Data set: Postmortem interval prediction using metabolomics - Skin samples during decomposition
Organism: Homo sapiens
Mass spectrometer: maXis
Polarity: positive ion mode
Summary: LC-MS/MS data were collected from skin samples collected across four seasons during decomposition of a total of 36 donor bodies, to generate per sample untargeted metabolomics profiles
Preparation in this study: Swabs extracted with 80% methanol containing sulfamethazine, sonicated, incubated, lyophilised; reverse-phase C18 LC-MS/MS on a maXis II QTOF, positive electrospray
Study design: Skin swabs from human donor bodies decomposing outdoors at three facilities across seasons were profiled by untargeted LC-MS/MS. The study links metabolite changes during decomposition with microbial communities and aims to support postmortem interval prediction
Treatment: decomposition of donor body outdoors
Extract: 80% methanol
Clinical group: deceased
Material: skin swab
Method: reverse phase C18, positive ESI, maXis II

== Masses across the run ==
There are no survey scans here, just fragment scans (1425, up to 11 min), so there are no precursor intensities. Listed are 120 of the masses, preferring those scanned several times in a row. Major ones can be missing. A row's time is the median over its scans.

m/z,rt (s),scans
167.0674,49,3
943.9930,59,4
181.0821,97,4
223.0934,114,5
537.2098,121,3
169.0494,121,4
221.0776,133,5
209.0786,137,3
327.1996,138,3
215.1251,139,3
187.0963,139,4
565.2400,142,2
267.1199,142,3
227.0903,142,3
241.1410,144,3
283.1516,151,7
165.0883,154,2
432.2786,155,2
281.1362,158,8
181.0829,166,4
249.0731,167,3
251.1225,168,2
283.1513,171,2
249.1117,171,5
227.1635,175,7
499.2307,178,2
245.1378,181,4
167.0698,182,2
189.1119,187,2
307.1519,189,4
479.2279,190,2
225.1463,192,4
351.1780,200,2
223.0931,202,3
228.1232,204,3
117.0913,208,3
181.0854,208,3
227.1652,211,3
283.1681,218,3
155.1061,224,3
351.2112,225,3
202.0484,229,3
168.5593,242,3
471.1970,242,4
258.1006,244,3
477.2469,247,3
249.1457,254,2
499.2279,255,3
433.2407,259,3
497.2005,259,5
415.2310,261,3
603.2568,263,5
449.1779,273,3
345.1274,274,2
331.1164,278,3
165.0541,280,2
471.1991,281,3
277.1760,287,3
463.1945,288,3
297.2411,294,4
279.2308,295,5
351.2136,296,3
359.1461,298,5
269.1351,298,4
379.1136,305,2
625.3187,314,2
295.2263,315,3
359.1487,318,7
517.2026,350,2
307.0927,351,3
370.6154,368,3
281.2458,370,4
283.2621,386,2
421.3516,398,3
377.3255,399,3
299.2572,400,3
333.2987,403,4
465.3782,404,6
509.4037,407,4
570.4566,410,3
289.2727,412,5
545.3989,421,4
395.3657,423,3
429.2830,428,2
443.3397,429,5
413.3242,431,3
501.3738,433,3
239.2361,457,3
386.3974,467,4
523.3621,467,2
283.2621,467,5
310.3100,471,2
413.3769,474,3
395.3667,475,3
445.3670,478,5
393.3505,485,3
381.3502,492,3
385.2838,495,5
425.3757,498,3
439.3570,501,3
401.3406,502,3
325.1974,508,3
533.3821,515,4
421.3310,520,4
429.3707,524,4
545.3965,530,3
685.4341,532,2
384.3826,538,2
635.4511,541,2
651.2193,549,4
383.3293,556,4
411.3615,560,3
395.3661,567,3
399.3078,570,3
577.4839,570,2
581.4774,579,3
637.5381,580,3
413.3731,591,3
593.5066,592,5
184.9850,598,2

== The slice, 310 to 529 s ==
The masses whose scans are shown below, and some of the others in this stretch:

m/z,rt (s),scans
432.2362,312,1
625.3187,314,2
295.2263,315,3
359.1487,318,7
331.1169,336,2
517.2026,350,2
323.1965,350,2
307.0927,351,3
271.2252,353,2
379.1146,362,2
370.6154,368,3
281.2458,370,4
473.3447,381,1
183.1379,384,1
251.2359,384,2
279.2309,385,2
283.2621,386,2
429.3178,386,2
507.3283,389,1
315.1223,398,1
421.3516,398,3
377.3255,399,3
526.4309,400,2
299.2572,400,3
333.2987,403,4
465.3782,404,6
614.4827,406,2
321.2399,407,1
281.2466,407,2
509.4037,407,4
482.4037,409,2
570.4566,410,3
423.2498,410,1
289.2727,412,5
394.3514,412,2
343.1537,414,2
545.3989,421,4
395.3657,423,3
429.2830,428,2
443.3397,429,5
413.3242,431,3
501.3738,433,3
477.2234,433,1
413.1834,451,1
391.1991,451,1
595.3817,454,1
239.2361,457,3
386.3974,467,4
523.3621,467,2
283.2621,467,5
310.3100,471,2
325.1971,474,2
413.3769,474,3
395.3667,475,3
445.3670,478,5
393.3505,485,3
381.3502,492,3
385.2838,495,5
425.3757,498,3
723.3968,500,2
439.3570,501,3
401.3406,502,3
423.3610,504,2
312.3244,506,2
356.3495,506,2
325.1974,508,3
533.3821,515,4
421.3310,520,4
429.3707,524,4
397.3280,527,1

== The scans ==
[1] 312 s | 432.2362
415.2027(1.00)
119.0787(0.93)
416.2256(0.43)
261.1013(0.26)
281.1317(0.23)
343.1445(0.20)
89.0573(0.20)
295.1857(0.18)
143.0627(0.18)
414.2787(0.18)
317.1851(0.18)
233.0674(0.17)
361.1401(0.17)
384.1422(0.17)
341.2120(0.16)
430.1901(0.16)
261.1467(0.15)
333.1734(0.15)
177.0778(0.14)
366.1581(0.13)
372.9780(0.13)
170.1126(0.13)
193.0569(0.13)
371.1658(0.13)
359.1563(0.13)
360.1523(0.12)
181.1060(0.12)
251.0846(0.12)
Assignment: Tentative composition C24H34NO6+. This scan alone may not settle the call.

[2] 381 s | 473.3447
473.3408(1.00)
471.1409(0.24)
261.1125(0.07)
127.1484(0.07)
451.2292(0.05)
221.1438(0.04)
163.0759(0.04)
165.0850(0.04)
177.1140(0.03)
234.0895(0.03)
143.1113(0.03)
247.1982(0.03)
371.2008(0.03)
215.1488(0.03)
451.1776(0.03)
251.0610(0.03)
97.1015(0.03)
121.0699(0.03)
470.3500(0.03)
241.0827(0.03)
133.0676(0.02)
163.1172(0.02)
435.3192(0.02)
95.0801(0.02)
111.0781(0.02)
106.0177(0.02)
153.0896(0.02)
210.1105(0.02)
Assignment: Fragments with one fitting formula: 127.1484 C9H19+, 97.1015 C7H13+.

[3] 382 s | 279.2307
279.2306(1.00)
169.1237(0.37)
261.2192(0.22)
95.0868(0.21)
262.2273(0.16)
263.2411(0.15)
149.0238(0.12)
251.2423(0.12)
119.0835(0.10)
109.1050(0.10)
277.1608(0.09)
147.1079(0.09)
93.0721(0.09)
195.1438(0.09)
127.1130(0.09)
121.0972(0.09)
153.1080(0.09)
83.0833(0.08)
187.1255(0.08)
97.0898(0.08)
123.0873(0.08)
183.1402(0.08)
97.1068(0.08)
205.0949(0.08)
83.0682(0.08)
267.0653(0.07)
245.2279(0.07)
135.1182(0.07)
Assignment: Tentative composition C18H31O2+.

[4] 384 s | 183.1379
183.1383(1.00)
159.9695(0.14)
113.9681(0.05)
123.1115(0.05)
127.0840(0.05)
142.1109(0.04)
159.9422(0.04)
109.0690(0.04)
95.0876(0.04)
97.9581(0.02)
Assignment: The ion is C11H19O2+. This scan alone may not settle the call.

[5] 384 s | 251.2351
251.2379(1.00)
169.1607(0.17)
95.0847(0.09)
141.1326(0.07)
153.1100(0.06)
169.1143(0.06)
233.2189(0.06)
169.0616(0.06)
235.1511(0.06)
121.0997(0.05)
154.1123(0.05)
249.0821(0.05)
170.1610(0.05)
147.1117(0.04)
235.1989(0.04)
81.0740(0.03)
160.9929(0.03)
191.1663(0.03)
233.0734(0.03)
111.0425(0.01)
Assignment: Tentative composition C17H31O+. This scan alone may not settle the call.

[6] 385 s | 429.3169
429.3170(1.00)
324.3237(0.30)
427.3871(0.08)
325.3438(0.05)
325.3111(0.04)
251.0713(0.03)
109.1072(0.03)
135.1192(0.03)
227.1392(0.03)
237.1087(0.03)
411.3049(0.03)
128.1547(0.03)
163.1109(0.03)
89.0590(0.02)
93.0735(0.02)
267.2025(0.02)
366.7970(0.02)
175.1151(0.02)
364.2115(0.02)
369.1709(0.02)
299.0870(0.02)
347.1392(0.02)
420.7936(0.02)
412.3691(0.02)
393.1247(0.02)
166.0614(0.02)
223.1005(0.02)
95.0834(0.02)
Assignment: The ion is C22H46NaO6+. This ion alone may not settle the call.

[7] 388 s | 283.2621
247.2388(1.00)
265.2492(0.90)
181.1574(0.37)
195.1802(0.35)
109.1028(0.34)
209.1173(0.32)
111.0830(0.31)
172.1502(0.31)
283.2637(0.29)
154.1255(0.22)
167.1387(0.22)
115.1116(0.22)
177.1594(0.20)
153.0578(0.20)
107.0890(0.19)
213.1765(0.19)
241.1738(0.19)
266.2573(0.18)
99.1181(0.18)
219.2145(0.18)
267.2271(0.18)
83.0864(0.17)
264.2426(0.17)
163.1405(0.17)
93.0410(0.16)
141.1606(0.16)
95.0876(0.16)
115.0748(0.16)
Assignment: Tentative composition C18H35O2+. Some main peaks are unassigned, so the spectrum may be mixed.

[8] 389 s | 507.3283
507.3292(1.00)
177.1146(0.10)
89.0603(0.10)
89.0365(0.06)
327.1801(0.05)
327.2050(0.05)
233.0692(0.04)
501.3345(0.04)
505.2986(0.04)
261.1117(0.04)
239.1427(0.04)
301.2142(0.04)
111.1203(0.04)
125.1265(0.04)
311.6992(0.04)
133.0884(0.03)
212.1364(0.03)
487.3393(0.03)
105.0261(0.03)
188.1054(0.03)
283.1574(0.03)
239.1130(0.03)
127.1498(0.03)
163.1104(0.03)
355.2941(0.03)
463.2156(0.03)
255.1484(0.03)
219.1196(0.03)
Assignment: Fragments with one fitting formula: 127.1498 C9H19+, 89.0603 C4H9O2+. Often a marker: 89.0603 (polyethylene glycol unit); isomers are possible.

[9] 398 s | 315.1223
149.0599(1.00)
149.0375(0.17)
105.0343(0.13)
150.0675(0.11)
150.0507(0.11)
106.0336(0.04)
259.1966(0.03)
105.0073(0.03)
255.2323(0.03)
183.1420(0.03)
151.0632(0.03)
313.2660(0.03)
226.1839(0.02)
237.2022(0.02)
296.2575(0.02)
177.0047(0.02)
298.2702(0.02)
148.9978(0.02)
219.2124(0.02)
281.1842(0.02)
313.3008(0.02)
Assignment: Likely Diethylene glycol dibenzoate, O=C(OCCOCCOC(=O)c1ccccc1)c1ccccc1 (C18H18O5, [M+H]+). This scan alone may not settle the call.
Annotated peaks: 149.0599 = C9H9O2+ | 105.0343 = C7H5O+ benzoyl
Chance of each structure for C18H18O5 [M+H]+: 0.87 Diethylene glycol dibenzoate, O=C(OCCOCCOC(=O)c1ccccc1)c1ccccc1 | 0.13 something else

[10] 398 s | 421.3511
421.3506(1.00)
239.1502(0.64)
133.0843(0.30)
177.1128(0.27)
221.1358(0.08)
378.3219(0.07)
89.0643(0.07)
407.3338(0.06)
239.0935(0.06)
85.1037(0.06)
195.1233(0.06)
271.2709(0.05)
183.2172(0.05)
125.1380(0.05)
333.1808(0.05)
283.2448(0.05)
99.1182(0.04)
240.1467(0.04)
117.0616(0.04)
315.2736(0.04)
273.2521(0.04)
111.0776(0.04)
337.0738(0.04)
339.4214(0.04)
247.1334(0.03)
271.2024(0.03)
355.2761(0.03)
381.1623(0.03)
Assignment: Ion C23H49O6+, likely [M+H]+ of C23H48O6; structure open.
Annotated peaks: 421.3506 = precursor | 407.3338 = C22H47O6+ | 239.1502 = C10H23O6+ | 195.1233 = C8H19O5+ | 99.1182 = C7H15+

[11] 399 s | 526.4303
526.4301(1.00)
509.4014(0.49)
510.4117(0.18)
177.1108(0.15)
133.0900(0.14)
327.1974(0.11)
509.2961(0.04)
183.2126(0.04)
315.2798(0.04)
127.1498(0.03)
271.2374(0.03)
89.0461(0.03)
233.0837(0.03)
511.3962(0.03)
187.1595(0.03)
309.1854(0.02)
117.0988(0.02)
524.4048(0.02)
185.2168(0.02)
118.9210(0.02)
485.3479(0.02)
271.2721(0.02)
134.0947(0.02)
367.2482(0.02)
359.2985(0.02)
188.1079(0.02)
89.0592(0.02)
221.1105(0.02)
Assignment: Tentative composition C27H60NO8+. This scan alone may not settle the call.
Annotated peaks: 526.4301 = precursor | 509.4014 = C27H57O8+ | 183.2126 = C13H27+ | 127.1498 = C9H19+

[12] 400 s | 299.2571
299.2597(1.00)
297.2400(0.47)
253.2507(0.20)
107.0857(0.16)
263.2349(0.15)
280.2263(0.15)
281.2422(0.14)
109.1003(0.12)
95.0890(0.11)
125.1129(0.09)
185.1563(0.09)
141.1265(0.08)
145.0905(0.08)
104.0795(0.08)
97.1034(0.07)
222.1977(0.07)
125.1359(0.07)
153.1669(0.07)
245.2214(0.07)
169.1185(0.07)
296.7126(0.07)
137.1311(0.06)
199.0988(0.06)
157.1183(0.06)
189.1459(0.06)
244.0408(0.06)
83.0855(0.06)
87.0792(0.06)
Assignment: The ion is C18H35O3+.

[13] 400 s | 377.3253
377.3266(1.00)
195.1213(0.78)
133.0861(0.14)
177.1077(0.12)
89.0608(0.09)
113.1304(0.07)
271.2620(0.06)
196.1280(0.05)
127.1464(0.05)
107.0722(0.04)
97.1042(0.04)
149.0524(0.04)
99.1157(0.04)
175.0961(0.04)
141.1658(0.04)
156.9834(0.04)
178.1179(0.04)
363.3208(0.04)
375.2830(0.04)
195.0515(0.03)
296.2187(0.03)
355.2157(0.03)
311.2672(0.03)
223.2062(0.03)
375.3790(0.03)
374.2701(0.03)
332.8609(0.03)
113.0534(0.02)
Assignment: Ion C21H45O5+, likely [M+H]+ of C21H44O5; structure open. This scan alone may not settle the call.
Annotated peaks: 377.3266 = precursor | 271.2620 = C17H35O2+ | 195.1213 = C8H19O5+ | 175.0961 = C8H15O4+ | 127.1464 = C9H19+ | 99.1157 = C7H15+
Chance of each structure for C21H44O5 [M+H]+: 0.31 2-[2-[2-(2-tridecoxyethoxy)ethoxy]ethoxy]ethanol, CCCCCCCCCCCCCOCCOCCOCCOCCO | 0.07 1-[2-[2-[2-(2-pentoxyethoxy)ethoxy]ethoxy]ethoxy]octane, CCCCCCCCOCCOCCOCCOCCOCCCCC | 0.04 1-[2-[2-[2-(2-hexoxyethoxy)ethoxy]ethoxy]ethoxy]heptane, CCCCCCCOCCOCCOCCOCCOCCCCCC | 0.04 2-[2-[2-(2-tridecan-5-yloxyethoxy)ethoxy]ethoxy]ethanol, CCCCCCCCC(CCCC)OCCOCCOCCOCCO | 0.04 2-[2-[2-(2-tridecan-6-yloxyethoxy)ethoxy]ethoxy]ethanol, CCCCCCCC(CCCCC)OCCOCCOCCOCCO | 0.50 something else

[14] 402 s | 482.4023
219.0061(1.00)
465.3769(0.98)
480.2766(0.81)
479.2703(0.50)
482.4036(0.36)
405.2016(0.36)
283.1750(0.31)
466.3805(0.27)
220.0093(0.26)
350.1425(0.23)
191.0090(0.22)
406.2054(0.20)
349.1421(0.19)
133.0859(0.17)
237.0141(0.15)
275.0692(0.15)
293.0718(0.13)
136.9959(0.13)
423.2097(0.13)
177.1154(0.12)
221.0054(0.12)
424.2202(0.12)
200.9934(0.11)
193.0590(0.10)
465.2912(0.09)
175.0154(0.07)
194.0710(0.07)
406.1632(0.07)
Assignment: Tentative composition C25H56NO7+. This scan alone may not settle the call. Some main peaks are unassigned, so the spectrum may be mixed.

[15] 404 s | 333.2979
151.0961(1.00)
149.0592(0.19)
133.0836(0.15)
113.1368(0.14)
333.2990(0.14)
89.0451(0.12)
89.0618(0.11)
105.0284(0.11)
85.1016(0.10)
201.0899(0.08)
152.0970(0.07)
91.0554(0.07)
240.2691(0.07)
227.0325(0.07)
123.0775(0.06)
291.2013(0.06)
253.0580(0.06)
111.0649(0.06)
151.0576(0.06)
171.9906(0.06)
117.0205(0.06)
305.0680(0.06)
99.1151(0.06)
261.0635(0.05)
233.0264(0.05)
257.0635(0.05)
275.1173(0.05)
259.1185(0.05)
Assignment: Ion C19H41O4+, likely [M+H]+ of C19H40O4; structure open. Class: Organooxygen compounds.
Annotated peaks: 333.2990 = precursor | 151.0961 = C6H15O4+ | 99.1151 = C7H15+ | 91.0554 = C7H7+ | 85.1016 = C6H13+
Chance of each structure for C19H40O4 [M+H]+: 0.45 2-[2-(2-tridecoxyethoxy)ethoxy]ethanol, CCCCCCCCCCCCCOCCOCCOCCO | 0.04 2-[2-[2-(2-pentyloctoxy)ethoxy]ethoxy]ethanol, CCCCCCC(CCCCC)COCCOCCOCCO | 0.51 something else

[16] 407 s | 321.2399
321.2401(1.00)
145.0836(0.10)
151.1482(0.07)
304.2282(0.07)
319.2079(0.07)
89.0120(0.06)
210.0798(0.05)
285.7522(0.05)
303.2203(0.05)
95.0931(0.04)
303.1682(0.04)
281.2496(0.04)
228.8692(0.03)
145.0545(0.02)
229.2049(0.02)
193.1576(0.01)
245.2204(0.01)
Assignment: Tentative composition C18H34NaO3+. This ion alone may not settle the call.

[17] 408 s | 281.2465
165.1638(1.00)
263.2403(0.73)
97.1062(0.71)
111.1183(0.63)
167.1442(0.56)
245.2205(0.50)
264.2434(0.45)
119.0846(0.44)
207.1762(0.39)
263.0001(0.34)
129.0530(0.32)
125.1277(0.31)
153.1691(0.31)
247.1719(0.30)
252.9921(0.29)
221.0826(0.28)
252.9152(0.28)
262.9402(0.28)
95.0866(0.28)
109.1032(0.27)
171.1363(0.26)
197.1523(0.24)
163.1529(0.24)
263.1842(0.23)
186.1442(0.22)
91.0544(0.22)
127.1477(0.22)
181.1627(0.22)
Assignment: Tentative composition C18H33O2+. Some main peaks are unassigned, so the spectrum may be mixed.

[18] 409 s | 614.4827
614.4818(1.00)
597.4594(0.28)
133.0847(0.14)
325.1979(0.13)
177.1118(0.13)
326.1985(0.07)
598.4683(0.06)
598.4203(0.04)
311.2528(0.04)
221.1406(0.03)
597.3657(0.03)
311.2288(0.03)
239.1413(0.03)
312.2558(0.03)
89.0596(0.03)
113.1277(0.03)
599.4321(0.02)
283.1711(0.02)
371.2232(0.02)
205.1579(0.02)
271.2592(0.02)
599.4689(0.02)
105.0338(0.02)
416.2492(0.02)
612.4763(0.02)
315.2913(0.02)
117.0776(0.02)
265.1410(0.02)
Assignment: Tentative composition C31H68NO10+.
Annotated peaks: 597.4594 = C31H65O10+ | 416.2492 = C17H38NO10+ | 326.1985 = C17H28NO5+ | 315.2913 = C19H39O3+ | 312.2558 = C18H34NO3+ | 283.1711 = C19H23O2+ | 265.1410 = C15H21O4+ | 239.1413 = C17H19O+ | 205.1579 = C14H21O+ | 177.1118 = C8H17O4+ | 133.0847 = C6H13O3+ | 105.0338 = C7H5O+ | 89.0596 = C4H9O2+

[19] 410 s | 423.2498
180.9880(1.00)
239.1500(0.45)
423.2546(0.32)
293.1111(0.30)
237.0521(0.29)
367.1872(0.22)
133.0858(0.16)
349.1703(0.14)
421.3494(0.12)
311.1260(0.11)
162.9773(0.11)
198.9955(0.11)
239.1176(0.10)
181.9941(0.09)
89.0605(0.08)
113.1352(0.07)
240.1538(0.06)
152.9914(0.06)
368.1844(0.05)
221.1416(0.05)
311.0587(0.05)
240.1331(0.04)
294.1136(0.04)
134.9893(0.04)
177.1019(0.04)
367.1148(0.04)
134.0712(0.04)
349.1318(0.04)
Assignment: [M+H]+ of C20H39O7P; best candidate, uncertain: dibutyl 2-dibutoxyphosphorylbutanedioate, CCCCOC(=O)CC(C(=O)OCCCC)P(=O)(OCCCC)OCCCC.
Annotated peaks: 423.2546 = precursor | 367.1872 = C16H32O7P+ | 311.1260 = C12H24O7P+ | 237.0521 = C8H14O6P+ | 180.9880 = C4H6O6P+ | 133.0858 = C6H13O3+ | 89.0605 = C4H9O2+
Chance of each structure for C20H39O7P [M+H]+: 0.61 dibutyl 2-dibutoxyphosphorylbutanedioate, CCCCOC(=O)CC(C(=O)OCCCC)P(=O)(OCCCC)OCCCC | 0.09 (1,4-dioctoxy-1,4-dioxobutan-2-yl)phosphonic acid, CCCCCCCCOC(=O)CC(C(=O)OCCCCCCCC)P(=O)(O)O | 0.04 2-dioctoxyphosphorylbutanedioic acid, CCCCCCCCOP(=O)(OCCCCCCCC)C(CC(=O)O)C(=O)O | 0.26 something else

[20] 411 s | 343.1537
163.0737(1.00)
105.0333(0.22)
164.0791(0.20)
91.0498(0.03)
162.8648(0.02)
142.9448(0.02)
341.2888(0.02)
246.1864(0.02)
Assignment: Likely Di(propylene glycol) dibenzoate, CC(COCC(C)OC(=O)c1ccccc1)OC(=O)c1ccccc1 or a close isomer (C20H22O5, [M+H]+). Class: Benzene and substituted derivatives. This scan alone may not settle the call.
Annotated peaks: 163.0737 = C10H11O2+ | 105.0333 = C7H5O+
Chance of each structure for C20H22O5 [M+H]+: 0.39 Di(propylene glycol) dibenzoate, CC(COCC(C)OC(=O)c1ccccc1)OC(=O)c1ccccc1 | 0.09 2-(2-benzoyloxypropoxy)propyl benzoate, CC(COC(=O)c1ccccc1)OCC(C)OC(=O)c1ccccc1 | 0.08 3-(3-benzoyloxypropoxy)propyl benzoate, O=C(OCCCOCCCOC(=O)c1ccccc1)c1ccccc1 | 0.07 2-(1-benzoyloxypropan-2-yloxy)propyl benzoate, CC(COC(=O)c1ccccc1)OC(C)COC(=O)c1ccccc1 | 0.37 something else

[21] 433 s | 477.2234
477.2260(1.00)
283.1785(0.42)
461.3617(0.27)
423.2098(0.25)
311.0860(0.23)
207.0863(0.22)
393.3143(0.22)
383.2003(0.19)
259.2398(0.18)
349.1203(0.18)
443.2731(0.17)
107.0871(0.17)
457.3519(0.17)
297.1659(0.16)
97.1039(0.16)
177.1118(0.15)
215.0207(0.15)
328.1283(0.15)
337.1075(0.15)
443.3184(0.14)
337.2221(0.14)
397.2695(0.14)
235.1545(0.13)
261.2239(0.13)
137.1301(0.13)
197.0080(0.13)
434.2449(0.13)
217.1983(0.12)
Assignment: Neutral losses: SO3 to 397.2695. Fragments with one fitting formula: 107.0871 C8H11+.

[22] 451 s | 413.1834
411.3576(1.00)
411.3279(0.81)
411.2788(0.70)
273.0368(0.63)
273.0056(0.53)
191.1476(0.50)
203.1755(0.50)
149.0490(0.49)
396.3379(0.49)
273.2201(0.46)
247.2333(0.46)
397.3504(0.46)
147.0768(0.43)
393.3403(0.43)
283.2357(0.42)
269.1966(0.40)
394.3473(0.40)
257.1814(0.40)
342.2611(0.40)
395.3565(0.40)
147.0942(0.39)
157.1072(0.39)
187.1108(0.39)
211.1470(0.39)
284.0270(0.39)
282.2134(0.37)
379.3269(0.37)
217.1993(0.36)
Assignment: Tentative composition C22H31NaO4P+. This scan alone may not settle the call.

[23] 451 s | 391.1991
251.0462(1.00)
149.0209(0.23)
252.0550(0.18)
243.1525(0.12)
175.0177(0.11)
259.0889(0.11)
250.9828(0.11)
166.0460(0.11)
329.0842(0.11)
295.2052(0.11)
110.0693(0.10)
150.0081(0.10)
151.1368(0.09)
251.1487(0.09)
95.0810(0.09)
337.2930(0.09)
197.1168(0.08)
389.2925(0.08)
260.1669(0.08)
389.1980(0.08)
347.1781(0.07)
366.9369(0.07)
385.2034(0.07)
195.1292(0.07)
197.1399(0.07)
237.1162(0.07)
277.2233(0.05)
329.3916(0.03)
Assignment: [M+H]+ of C22H31O4P; best candidate, uncertain: Isodecyl diphenyl phosphate, CC(C)CCCCCCCOP(=O)(Oc1ccccc1)Oc1ccccc1.
Annotated peaks: 347.1781 = C20H28O3P+ | 295.2052 = C21H27O+ | 251.0462 = C12H12O4P+
Chance of each structure for C22H31O4P [M+H]+: 0.59 Isodecyl diphenyl phosphate, CC(C)CCCCCCCOP(=O)(Oc1ccccc1)Oc1ccccc1 | 0.41 something else

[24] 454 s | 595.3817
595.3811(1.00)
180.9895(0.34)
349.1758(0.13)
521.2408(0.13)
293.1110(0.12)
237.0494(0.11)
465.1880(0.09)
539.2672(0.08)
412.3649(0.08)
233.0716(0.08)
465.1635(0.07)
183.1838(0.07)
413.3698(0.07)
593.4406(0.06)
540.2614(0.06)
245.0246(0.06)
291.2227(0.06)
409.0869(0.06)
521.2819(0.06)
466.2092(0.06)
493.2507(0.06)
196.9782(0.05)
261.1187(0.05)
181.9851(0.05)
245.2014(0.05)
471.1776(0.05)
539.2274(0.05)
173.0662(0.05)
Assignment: Tentative composition C31H56NaO9+. This ion alone may not settle the call.

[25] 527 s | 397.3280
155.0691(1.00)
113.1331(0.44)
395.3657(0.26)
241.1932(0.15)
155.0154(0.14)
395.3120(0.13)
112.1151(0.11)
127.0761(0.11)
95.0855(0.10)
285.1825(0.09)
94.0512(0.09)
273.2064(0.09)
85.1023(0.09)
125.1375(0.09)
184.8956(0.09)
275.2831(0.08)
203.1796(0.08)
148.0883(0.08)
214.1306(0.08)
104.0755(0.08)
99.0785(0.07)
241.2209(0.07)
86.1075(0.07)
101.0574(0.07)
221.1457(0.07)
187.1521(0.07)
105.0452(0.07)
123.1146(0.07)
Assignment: Formula candidates: C24H45O4+ 0.27. Fragments with one fitting formula: 113.1331 C8H17+, 85.1023 C6H13+.

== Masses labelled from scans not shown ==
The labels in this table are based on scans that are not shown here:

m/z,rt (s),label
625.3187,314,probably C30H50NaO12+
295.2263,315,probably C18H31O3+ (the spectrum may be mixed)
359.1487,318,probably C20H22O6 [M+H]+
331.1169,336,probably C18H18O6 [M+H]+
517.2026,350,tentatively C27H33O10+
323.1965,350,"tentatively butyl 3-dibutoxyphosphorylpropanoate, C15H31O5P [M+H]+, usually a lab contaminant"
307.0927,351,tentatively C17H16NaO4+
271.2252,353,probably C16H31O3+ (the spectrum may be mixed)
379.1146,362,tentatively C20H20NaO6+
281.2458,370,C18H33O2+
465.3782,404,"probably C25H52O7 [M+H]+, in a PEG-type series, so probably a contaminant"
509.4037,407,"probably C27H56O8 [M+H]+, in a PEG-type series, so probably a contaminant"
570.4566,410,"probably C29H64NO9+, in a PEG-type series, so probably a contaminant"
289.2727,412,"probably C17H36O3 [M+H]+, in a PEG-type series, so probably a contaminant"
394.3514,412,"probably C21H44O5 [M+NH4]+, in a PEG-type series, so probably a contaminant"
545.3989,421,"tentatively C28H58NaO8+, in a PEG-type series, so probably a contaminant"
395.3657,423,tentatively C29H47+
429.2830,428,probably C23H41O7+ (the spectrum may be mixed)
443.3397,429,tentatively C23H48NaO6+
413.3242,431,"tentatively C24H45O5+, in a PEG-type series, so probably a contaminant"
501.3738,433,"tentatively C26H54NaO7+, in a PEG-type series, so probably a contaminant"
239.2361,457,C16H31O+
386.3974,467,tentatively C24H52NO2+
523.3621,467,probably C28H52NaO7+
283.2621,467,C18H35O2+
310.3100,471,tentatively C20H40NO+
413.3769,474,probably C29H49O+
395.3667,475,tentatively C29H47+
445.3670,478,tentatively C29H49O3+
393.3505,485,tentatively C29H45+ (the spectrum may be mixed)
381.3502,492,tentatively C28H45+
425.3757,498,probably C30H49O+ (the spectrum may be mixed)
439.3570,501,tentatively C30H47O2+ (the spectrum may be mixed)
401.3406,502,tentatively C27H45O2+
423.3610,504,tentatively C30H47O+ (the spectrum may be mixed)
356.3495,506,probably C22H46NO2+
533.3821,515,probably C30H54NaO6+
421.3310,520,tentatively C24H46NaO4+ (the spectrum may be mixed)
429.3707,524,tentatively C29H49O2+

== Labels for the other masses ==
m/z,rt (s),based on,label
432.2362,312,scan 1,tentatively C24H34NO6+
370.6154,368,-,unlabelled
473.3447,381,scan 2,unlabelled
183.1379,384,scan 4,probably C11H19O2+
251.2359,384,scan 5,tentatively C17H31O+
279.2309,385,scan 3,tentatively C18H31O2+
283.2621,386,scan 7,tentatively C18H35O2+ (the spectrum may be mixed)
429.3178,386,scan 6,probably C22H46NaO6+
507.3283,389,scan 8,unlabelled
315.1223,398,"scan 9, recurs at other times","likely Diethylene glycol dibenzoate, C18H18O5 [M+H]+, usually a lab contaminant (perhaps background, or a peak's tail)"
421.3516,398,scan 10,"probably C23H48O6 [M+H]+, in a PEG-type series, so probably a contaminant"
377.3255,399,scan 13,"probably C21H44O5 [M+H]+, in a PEG-type series, so probably a contaminant"
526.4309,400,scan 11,"tentatively C27H60NO8+, in a PEG-type series, so probably a contaminant"
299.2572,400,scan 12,probably C18H35O3+
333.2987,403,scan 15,"probably C19H40O4 [M+H]+, in a PEG-type series, so probably a contaminant"
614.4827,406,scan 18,"tentatively C31H68NO10+, in a PEG-type series, so probably a contaminant"
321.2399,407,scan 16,tentatively C18H34NaO3+
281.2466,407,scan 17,tentatively C18H33O2+ (the spectrum may be mixed)
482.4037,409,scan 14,"tentatively C25H56NO7+ (the spectrum may be mixed), in a PEG-type series, so probably a contaminant"
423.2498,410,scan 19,"tentatively dibutyl 2-dibutoxyphosphorylbutanedioate, C20H39O7P [M+H]+, usually a lab contaminant"
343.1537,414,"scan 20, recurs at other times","likely Di(propylene glycol) dibenzoate or an isomer, C20H22O5 [M+H]+, usually a lab contaminant (perhaps background, or a peak's tail)"
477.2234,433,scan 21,unlabelled
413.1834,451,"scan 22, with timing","probably [M+Na]+ of the molecule that gives 391.1991 (tentatively Isodecyl diphenyl phosphate), usually a lab contaminant"
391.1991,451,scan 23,"tentatively Isodecyl diphenyl phosphate, C22H31O4P [M+H]+, usually a lab contaminant"
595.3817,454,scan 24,tentatively C31H56NaO9+
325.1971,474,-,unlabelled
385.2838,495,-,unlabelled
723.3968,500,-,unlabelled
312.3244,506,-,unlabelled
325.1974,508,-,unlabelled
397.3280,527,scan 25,unlabelled

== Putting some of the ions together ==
- At 451 s, 2 masses probably come from one molecule, tentatively Isodecyl diphenyl phosphate (C22H31O4P), usually a lab contaminant: 391.1991 [M+H]+ and 413.1834 [M+Na]+.